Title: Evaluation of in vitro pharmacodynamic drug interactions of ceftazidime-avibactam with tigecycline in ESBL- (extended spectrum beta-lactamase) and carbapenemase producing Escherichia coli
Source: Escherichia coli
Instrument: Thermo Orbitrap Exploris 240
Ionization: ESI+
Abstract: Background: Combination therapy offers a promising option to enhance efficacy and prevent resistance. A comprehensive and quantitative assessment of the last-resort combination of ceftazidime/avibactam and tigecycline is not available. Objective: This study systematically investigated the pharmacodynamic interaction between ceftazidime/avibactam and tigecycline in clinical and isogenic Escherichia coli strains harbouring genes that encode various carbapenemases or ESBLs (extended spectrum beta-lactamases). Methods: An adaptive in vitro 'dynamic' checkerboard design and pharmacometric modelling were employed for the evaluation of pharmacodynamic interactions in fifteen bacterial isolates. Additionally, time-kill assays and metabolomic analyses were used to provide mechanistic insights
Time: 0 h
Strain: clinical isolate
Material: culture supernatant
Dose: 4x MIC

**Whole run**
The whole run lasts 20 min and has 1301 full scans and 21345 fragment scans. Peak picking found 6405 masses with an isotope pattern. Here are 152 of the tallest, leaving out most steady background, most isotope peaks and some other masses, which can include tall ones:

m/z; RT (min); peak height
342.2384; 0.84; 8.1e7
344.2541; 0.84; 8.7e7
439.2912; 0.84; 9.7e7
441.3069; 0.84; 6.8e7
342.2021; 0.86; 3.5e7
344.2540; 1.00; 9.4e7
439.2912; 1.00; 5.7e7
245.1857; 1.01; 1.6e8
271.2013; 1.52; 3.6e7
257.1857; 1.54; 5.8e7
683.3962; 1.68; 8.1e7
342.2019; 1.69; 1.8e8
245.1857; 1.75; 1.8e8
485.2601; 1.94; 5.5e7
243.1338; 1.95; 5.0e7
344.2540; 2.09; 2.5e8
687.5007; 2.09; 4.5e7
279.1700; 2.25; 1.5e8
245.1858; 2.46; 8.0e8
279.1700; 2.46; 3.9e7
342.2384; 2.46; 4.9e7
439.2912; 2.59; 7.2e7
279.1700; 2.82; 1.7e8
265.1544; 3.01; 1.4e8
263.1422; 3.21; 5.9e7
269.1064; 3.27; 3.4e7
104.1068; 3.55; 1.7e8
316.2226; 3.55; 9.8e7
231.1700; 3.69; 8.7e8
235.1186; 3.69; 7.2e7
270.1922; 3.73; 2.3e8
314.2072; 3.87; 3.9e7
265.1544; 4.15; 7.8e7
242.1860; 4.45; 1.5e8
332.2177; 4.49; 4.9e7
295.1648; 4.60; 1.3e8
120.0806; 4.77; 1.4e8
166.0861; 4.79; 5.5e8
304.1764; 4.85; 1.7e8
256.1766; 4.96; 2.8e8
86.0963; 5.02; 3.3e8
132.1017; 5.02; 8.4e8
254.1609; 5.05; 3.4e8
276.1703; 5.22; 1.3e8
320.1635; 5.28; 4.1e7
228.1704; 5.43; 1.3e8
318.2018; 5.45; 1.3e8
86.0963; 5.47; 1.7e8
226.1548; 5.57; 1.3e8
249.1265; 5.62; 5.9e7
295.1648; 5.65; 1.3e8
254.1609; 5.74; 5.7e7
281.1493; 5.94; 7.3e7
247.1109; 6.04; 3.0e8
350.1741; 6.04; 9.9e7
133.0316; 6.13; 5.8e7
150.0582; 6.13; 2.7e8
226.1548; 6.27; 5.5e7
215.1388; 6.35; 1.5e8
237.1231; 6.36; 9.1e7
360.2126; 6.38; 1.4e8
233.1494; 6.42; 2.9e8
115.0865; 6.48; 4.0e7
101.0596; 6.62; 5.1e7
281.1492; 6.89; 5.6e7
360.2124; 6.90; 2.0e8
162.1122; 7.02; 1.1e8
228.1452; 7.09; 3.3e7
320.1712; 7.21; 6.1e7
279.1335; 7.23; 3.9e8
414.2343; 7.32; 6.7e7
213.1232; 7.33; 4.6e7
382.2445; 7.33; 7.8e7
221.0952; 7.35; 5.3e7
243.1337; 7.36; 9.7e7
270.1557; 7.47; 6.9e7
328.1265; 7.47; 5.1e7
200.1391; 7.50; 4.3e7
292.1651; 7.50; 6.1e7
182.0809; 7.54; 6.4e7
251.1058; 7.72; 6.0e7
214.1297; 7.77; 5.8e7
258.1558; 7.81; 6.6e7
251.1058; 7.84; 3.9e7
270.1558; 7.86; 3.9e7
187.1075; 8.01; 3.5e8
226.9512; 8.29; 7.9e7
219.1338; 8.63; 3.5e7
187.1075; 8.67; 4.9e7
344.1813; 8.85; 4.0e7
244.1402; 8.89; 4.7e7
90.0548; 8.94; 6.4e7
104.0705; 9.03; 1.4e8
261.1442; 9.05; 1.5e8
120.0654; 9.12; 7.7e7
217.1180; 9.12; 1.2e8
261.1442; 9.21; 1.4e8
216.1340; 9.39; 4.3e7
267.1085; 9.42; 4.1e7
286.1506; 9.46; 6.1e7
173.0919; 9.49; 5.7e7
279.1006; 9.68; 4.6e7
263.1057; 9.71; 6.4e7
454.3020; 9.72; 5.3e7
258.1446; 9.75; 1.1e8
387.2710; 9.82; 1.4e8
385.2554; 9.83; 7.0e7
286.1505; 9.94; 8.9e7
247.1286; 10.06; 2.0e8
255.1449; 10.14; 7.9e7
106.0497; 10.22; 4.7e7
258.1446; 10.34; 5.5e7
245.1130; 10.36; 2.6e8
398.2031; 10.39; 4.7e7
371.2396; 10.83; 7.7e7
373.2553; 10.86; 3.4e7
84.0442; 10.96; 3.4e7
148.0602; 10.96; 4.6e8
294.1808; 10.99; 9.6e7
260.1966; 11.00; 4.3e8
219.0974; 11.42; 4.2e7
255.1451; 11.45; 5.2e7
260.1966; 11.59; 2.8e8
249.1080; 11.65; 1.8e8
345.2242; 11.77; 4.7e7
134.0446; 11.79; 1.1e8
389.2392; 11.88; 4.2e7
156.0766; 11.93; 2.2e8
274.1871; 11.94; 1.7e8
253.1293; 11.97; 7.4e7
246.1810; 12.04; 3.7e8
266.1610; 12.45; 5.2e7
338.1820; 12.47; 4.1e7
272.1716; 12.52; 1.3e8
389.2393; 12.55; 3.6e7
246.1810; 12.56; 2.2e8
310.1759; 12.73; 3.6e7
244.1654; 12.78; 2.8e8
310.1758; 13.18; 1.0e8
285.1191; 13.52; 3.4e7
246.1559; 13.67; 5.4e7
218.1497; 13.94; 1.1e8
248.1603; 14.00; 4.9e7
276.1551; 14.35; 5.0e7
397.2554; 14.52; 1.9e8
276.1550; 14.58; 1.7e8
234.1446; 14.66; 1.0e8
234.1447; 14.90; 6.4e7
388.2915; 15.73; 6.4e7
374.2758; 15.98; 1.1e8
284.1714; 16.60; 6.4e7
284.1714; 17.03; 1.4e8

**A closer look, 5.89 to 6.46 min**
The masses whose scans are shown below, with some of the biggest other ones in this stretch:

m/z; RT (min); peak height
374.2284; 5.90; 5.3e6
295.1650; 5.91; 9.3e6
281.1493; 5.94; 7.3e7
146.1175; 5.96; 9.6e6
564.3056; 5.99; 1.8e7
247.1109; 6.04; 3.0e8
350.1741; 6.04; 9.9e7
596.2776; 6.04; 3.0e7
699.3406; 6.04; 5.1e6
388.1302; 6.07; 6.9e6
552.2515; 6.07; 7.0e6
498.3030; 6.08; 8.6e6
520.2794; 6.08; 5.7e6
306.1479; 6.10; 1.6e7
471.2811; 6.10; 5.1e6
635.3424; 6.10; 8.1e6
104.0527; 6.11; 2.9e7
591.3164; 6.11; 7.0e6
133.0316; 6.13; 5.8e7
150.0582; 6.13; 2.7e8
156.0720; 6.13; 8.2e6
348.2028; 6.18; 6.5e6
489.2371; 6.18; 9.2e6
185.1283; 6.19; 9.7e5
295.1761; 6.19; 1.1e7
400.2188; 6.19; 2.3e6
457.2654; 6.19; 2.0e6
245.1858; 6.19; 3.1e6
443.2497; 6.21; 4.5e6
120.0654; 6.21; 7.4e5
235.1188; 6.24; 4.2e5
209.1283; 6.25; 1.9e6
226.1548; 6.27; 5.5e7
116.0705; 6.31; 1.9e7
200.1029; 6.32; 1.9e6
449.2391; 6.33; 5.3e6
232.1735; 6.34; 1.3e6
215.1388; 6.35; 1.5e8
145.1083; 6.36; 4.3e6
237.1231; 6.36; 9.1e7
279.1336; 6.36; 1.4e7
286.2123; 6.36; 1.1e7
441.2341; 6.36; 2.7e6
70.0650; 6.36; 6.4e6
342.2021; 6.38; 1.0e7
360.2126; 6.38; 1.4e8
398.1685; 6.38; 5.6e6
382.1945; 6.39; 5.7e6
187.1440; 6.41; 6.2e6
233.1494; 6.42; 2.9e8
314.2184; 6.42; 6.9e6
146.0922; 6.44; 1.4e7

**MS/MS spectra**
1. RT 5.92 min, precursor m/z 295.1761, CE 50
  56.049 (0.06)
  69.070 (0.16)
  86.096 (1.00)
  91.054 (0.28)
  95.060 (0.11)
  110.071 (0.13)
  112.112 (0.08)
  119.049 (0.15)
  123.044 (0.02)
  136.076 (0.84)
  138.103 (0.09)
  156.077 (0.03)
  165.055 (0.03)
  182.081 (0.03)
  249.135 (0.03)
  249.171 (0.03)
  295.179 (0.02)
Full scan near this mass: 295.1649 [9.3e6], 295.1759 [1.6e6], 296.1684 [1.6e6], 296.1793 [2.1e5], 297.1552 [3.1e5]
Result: Likely formula C14H22N4O3 ([M+H]+, ion C14H23N4O3+). Class: Carboxylic acids and derivatives. A better scan would help confirm this. The spectrum may be mixed.
Fragment ions:
56.049: C3H6N+
69.070: C5H9+
86.096: C5H12N+
91.054: C7H7+
95.060: C5H7N2+
110.071: C5H8N3+ loss of C9H15NO3
112.112: C7H14N+ loss of C7H9N3O3
119.049: C8H7O+ loss of C6H16N4O2
136.076: C8H10NO+ loss of C6H13N3O2
138.103: C7H12N3+ loss of C7H11NO3
295.179: C14H23N4O3+ (precursor)

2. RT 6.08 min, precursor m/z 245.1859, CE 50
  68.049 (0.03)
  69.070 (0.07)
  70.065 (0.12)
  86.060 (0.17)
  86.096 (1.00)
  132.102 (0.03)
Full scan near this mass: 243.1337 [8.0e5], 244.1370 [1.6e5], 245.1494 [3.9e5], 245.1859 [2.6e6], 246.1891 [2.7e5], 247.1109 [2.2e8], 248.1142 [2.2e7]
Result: Tentatively H-Leu-Ile-OH, CCC(C)C(NC(=O)C(N)CC(C)C)C(=O)O or a related isomer (C12H24N2O3, [M+H]+).
Fragment ions:
69.070: C5H9+ loss of C7H16N2O3
70.065: C4H8N+ loss of C8H17NO3
86.060: C4H8NO+ loss of C8H17NO2
86.096: C5H12N+ loss of C7H13NO3

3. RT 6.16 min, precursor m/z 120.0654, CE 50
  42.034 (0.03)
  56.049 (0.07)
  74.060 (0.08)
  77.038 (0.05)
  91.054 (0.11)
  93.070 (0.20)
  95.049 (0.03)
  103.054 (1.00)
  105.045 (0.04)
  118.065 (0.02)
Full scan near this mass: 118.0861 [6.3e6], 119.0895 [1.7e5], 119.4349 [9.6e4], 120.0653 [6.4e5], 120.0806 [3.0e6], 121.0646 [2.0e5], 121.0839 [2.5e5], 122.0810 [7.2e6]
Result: Composition C4H10NO3+; not identified further. The spectrum may be mixed.

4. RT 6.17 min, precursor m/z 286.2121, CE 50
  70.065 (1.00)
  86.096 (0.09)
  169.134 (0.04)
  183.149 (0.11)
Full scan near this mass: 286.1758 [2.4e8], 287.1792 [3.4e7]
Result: Likely formula C14H27N3O3 ([M+H]+, ion C14H28N3O3+).
Fragment ions:
70.065: C4H8N+
86.096: C5H12N+
183.149: C10H19N2O+ loss of C4H9NO2

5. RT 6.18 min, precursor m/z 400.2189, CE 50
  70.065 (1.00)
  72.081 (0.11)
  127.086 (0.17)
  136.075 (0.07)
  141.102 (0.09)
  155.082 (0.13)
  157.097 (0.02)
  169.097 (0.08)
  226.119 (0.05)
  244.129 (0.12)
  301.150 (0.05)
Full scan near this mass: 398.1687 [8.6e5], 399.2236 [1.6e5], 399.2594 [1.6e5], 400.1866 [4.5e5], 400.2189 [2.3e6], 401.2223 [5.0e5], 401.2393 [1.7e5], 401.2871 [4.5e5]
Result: Likely formula C17H29N5O6 ([M+H]+, ion C17H30N5O6+).
Ranked candidates for C17H29N5O6 [M+H]+:
CC(NC(=O)C1CCCN1C(=O)CNC(=O)C(N)C(C)C)C(=O)NCC(=O)O (in silico), p=0.20
other, p=0.80
Fragment ions:
70.065: C4H8N+
72.081: C4H10N+
127.086: C6H11N2O+
136.075: C8H10NO+
141.102: C7H13N2O+
155.082: C7H11N2O2+
169.097: C8H13N2O2+
226.119: C10H16N3O3+ loss of C7H14N2O3
244.129: C10H18N3O4+ loss of C7H12N2O2
301.150: C12H21N4O5+ loss of C5H9NO

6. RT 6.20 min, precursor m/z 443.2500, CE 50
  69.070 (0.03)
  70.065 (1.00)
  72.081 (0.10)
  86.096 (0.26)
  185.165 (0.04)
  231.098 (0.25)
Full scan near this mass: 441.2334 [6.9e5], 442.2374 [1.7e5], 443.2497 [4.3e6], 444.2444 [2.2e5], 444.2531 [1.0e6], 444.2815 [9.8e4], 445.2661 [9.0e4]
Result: Likely formula C20H34N4O7 ([M+H]+, ion C20H35N4O7+).
Ranked candidates for C20H34N4O7 [M+H]+:
CCC(C)C(N)C(=O)NC(C(=O)N1CCCC1C(=O)NC(CC(=O)O)C(=O)O)C(C)C (in silico), p=0.08
CCC(C)C(NC(=O)C(N)C(C)C)C(=O)N1CCCC1C(=O)NC(CC(=O)O)C(=O)O (in silico), p=0.03
other, p=0.89
Fragment ions:
70.065: C4H8N+
72.081: C4H10N+
86.096: C5H12N+
231.098: C9H15N2O5+

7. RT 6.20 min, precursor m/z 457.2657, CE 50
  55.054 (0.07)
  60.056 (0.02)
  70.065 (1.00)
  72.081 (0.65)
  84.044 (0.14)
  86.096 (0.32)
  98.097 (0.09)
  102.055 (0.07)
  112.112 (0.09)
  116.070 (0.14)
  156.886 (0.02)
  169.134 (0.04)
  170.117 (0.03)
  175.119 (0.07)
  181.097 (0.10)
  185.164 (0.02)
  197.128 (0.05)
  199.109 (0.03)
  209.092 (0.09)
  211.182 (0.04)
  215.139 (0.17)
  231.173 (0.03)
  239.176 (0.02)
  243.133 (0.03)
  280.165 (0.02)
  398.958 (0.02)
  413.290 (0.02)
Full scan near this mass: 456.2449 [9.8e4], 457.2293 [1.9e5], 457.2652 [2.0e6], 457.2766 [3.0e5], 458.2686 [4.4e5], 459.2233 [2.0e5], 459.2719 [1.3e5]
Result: Composition C21H37N4O7+; not identified further.
Fragment ions:
55.054: C4H7+
70.065: C4H8N+
72.081: C4H10N+
84.044: C4H6NO+
86.096: C5H12N+
98.097: C6H12N+
102.055: C4H8NO2+
112.112: C7H14N+
116.070: C5H10NO2+
169.134: C9H17N2O+
175.119: C6H15N4O2+
181.097: C9H13N2O2+
197.128: C10H17N2O2+
209.092: C10H13N2O3+
215.139: C10H19N2O3+

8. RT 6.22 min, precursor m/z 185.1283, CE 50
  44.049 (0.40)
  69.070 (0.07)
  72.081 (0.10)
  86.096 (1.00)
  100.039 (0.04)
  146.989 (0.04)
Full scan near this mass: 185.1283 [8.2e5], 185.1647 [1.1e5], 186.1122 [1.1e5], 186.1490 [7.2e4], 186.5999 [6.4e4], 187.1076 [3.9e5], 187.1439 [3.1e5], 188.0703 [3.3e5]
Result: Composition C9H17N2O2+; not identified further.
Fragment ions:
44.049: C2H6N+ loss of C7H11NO2
69.070: C5H9+ loss of C4H8N2O2
72.081: C4H10N+ loss of C5H7NO2
86.096: C5H12N+ loss of C4H5NO2

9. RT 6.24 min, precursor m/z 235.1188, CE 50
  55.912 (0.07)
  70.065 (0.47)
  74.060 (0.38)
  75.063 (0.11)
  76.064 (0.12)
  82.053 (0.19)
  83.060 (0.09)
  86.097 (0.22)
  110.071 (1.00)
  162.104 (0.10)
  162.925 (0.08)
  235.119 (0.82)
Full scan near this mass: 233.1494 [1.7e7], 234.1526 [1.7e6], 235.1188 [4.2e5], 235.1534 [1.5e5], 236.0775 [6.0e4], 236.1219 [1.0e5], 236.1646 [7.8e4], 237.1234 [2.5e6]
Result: Composition C11H15N4O2+; not identified further.
Fragment ions:
70.065: C4H8N+ loss of C7H7N3O2
74.060: C3H8NO+ loss of C8H7N3O
83.060: C4H7N2+ loss of C7H8N2O2
86.097: C5H12N+ loss of C6H3N3O2
110.071: C5H8N3+ loss of C6H7NO2
235.119: C11H15N4O2+ (precursor)

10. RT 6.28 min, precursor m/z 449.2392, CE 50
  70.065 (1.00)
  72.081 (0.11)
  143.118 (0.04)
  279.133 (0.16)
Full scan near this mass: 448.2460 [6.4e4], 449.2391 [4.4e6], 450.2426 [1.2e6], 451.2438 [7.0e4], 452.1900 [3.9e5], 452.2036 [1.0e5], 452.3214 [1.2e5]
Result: Likely formula C22H32N4O6 ([M+H]+, ion C22H33N4O6+).
Ranked candidates for C22H32N4O6 [M+H]+:
CC(N)C(=O)NC(C(=O)N1CCCC1C(=O)NC(Cc1ccc(O)cc1)C(=O)O)C(C)C (in silico), p=0.10
other, p=0.90
Fragment ions:
70.065: C4H8N+
72.081: C4H10N+
279.133: C14H19N2O4+ loss of C8H14N2O2

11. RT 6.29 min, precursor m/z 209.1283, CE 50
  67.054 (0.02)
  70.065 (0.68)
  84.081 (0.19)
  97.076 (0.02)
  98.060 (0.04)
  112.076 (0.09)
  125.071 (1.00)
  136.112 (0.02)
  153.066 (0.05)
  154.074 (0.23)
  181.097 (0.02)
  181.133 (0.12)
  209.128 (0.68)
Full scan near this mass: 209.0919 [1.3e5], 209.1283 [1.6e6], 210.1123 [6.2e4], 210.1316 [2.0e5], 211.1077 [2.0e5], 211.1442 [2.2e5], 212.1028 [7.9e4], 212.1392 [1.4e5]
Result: Composition C11H17N2O2+; not identified further. Class: Carboxylic acids and derivatives.
Fragment ions:
70.065: C4H8N+ loss of C7H9NO2
84.081: C5H10N+ loss of C6H7NO2
112.076: C6H10NO+ loss of C5H7NO
125.071: C6H9N2O+ loss of C5H8O
153.066: C7H9N2O2+ loss of C4H8
154.074: C7H10N2O2+•
181.133: C10H17N2O+ loss of CO
209.128: C11H17N2O2+ (precursor)

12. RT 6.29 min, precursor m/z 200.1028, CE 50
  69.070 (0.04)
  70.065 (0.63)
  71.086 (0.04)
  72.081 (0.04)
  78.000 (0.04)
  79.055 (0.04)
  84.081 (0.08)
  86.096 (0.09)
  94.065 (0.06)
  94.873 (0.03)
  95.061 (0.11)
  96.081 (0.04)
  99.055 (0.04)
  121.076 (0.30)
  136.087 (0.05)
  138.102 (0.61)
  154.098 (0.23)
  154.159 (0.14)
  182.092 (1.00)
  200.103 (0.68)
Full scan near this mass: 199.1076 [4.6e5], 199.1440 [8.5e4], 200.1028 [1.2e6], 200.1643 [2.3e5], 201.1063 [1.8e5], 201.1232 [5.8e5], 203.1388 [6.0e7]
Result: Likely formula C8H13N3O3 ([M+H]+, ion C8H14N3O3+). Class: Carboxylic acids and derivatives.
Fragment ions:
69.070: C5H9+ loss of C3H5N3O3
70.065: C4H8N+ loss of C4H6N2O3
71.086: C5H11+ loss of C3H3N3O3
79.055: C6H7+ loss of C2H7N3O3
84.081: C5H10N+ loss of C3H4N2O3
86.096: C5H12N+ loss of C3H2N2O3
94.065: C6H8N+ loss of C2H6N2O3
95.061: C5H7N2+ loss of C3H7NO3
96.081: C6H10N+ loss of C2H4N2O3
121.076: C7H9N2+ loss of CH5NO3
136.087: C7H10N3+ loss of CH2O2 + H2O
138.102: C7H12N3+ loss of CH2O3
154.098: C7H12N3O+ loss of CH2O2
182.092: C8H12N3O2+ loss of H2O
200.103: C8H14N3O3+ (precursor)

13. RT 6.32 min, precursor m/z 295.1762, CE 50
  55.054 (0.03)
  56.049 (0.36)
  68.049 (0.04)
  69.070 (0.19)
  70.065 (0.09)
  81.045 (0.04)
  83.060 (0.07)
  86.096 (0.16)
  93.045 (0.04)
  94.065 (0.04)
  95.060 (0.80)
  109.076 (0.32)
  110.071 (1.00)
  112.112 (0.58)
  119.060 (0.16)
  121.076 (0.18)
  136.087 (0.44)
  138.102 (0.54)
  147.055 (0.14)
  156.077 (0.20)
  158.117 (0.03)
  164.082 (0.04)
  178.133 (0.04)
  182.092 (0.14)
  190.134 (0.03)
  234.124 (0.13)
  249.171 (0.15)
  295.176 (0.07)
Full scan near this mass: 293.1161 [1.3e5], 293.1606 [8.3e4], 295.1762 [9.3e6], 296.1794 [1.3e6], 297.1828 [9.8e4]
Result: Likely formula C14H22N4O3 ([M+H]+, ion C14H23N4O3+).
Fragment ions:
56.049: C3H6N+
68.049: C4H6N+
69.070: C5H9+
70.065: C4H8N+
83.060: C4H7N2+
86.096: C5H12N+
93.045: C5H5N2+
94.065: C6H8N+
95.060: C5H7N2+
109.076: C6H9N2+ loss of C8H14N2O3
110.071: C5H8N3+ loss of C9H15NO3
112.112: C7H14N+ loss of C7H9N3O3
119.060: C7H7N2+ loss of C7H16N2O3
121.076: C7H9N2+ loss of C7H14N2O3
136.087: C7H10N3+ loss of C7H13NO3
138.102: C7H12N3+ loss of C7H11NO3
147.055: C8H7N2O+ loss of C6H16N2O2
156.077: C6H10N3O2+ loss of C8H13NO
182.092: C8H12N3O2+ loss of C6H11NO
234.124: C12H16N3O2+ loss of C2H7NO
249.171: C13H21N4O+ loss of CH2O2
295.176: C14H23N4O3+ (precursor)

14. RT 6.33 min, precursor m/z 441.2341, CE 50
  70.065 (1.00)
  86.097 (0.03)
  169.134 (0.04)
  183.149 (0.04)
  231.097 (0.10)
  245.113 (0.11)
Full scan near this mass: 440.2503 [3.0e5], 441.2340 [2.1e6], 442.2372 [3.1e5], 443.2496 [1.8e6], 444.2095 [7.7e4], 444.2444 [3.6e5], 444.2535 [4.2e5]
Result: Likely formula C20H32N4O7 ([M+H]+, ion C20H33N4O7+).
Ranked candidates for C20H32N4O7 [M+H]+:
CC(C)C(NC(=O)C1CCCN1)C(=O)N1CCCC1C(=O)NC(CCC(=O)O)C(=O)O (in silico), p=0.16
CC(C)C(N)C(=O)N1CCCC1C(=O)N1CCCC1C(=O)NC(CCC(=O)O)C(=O)O (in silico), p=0.03
other, p=0.81
Fragment ions:
70.065: C4H8N+
231.097: C9H15N2O5+
245.113: C10H17N2O5+ loss of C10H16N2O2

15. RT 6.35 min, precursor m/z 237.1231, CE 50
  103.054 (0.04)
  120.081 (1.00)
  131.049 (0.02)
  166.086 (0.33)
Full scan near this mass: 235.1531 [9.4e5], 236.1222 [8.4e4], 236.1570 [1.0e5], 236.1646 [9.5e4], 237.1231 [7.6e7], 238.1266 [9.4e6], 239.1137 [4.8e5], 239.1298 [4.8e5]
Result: Likely formula C12H16N2O3 ([M+H]+, ion C12H17N2O3+). Class: Carboxylic acids and derivatives.
Ranked candidates for C12H16N2O3 [M+H]+:
Ala-phe, CC(N)C(=O)NC(Cc1ccccc1)C(=O)O, p=0.31
other, p=0.69
Fragment ions:
120.081: C8H10N+ loss of C4H7NO3
166.086: C9H12NO2+ loss of C3H5NO

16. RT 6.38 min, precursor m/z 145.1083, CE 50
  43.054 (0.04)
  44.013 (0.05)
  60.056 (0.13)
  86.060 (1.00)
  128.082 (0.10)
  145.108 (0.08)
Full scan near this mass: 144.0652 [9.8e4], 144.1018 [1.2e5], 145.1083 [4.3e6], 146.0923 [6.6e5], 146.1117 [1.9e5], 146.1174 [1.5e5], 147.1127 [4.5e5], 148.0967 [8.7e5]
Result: Likely 4-guanidinobutanamide, NC(=O)CCCN=C(N)N (C5H12N4O, [M+H]+).
Ranked candidates for C5H12N4O [M+H]+:
4-guanidinobutanamide, NC(=O)CCCN=C(N)N, p=0.82
other, p=0.18
Fragment ions:
43.054: C3H7+ loss of C2H6N4O
44.013: CH2NO+ loss of C4H11N3
86.060: C4H8NO+ loss of CH5N3
128.082: C5H10N3O+ loss of NH3
145.108: C5H13N4O+ (precursor)

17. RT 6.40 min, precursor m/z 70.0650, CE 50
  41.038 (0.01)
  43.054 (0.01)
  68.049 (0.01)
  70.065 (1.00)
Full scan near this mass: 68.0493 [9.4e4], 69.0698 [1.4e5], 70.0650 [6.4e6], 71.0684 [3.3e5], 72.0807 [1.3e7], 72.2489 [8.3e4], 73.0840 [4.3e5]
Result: Composition C4H8N+; not identified further.
Fragment ions:
41.038: C3H5+ loss of CH3N
43.054: C3H7+ loss of HCN
70.065: C4H8N+ (precursor)

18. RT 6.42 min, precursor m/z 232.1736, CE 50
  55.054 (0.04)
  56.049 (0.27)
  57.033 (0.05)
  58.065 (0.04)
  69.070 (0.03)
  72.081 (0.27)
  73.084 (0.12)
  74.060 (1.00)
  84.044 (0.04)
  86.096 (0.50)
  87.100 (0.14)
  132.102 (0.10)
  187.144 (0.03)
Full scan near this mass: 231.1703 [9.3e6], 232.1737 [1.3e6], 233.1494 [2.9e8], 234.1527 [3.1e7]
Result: Tentatively H-Ile-Val-OH, CCC(C)C(N)C(=O)NC(C(=O)O)C(C)C or a related isomer (C11H22N2O3, [M+H]+). The selected precursor is its M+1 isotope peak.

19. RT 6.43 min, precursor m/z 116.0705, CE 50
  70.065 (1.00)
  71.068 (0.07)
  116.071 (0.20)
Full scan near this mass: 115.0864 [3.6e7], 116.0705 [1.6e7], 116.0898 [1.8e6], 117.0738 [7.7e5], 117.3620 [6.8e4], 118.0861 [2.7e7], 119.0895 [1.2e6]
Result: Composition C5H10NO2+; not identified further. May be an in-source fragment.
Fragment ions:
70.065: C4H8N+ loss of CH2O2
116.071: C5H10NO2+ (precursor)

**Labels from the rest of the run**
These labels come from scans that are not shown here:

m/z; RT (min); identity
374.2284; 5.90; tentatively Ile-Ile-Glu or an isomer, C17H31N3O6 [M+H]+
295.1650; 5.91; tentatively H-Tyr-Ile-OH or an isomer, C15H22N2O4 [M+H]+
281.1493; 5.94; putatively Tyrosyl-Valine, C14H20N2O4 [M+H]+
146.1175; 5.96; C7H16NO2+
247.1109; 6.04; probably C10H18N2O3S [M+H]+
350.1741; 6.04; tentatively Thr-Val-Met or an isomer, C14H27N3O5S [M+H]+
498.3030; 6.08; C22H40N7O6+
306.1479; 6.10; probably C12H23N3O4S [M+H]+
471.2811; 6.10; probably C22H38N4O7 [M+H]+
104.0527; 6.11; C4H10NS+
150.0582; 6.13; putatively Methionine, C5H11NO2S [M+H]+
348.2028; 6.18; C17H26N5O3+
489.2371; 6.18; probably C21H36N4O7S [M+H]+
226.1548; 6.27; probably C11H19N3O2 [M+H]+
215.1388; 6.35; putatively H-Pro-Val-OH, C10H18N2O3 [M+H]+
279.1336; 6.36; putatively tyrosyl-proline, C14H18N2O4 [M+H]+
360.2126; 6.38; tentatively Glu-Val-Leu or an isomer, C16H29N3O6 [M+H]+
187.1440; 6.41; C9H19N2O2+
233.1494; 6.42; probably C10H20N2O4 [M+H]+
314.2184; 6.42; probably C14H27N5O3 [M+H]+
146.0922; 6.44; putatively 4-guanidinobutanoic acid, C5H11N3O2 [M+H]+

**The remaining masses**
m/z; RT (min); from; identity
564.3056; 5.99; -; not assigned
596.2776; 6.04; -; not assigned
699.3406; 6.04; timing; probably [2M+H]+ of the molecule that gives 350.1741 (tentatively Thr-Val-Met or an isomer)
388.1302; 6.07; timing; probably [M+K]+ of the molecule that gives 350.1741 (tentatively Thr-Val-Met or an isomer)
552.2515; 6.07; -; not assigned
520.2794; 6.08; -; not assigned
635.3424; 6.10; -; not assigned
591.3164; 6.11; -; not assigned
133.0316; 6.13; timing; probably [M+H-NH3]+ of the molecule that gives 150.0582 (putatively Methionine)
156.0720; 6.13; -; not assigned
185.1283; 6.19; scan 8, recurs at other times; C9H17N2O2+ (perhaps background, or a peak's tail)
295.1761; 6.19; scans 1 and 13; probably C14H22N4O3 [M+H]+ (the spectrum may be mixed)
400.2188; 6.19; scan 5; probably C17H29N5O6 [M+H]+
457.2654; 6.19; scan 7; C21H37N4O7+
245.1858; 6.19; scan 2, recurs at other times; tentatively H-Leu-Ile-OH or an isomer, C12H24N2O3 [M+H]+ (perhaps background, or a peak's tail)
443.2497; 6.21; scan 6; probably C20H34N4O7 [M+H]+
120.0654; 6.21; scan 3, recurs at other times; probably C4H10NO3+ (the spectrum may be mixed) (perhaps background, or a peak's tail)
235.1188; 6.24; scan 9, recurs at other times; C11H15N4O2+ (perhaps background, or a peak's tail)
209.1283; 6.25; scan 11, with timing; probably [M+H-NH3]+ of the molecule that gives 226.1548 (C11H19N3O2)
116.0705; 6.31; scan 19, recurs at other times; C5H10NO2+ (perhaps background, or a peak's tail)
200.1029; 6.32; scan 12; probably C8H13N3O3 [M+H]+
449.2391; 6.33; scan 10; probably C22H32N4O6 [M+H]+
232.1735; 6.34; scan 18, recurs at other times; perhaps an isotope peak of C11H23N2O3+ (perhaps background, or a peak's tail)
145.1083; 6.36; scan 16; likely 4-guanidinobutanamide, C5H12N4O [M+H]+
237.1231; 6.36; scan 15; probably C12H16N2O3 [M+H]+
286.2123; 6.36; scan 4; probably C14H27N3O3 [M+H]+
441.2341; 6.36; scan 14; probably C20H32N4O7 [M+H]+
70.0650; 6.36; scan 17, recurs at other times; C4H8N+ (perhaps background, or a peak's tail)
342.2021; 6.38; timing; probably [M+H-H2O]+ of the molecule that gives 360.2126 (tentatively Glu-Val-Leu or an isomer)
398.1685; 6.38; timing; probably [M+K]+ of the molecule that gives 360.2126 (tentatively Glu-Val-Leu or an isomer)
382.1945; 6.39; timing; probably [M+Na]+ of the molecule that gives 360.2126 (tentatively Glu-Val-Leu or an isomer)

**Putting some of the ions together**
- At 6.04 min, 3 masses probably come from one molecule, tentatively Thr-Val-Met or an isomer (C14H27N3O5S): 350.1741 [M+H]+, 388.1302 [M+K]+ and 699.3406 [2M+H]+.
- At 6.13 min, 2 masses probably come from one molecule, putatively Methionine (C5H11NO2S): 150.0582 [M+H]+ and 133.0316 [M+H-NH3]+.
- At 6.27 min, 2 masses probably come from one molecule, C11H19N3O2: 226.1548 [M+H]+ and 209.1283 [M+H-NH3]+.
- At 6.38 min, 4 masses probably come from one molecule, tentatively Glu-Val-Leu or an isomer (C16H29N3O6): 360.2126 [M+H]+, 382.1945 [M+Na]+, 398.1685 [M+K]+ and 342.2021 [M+H-H2O]+.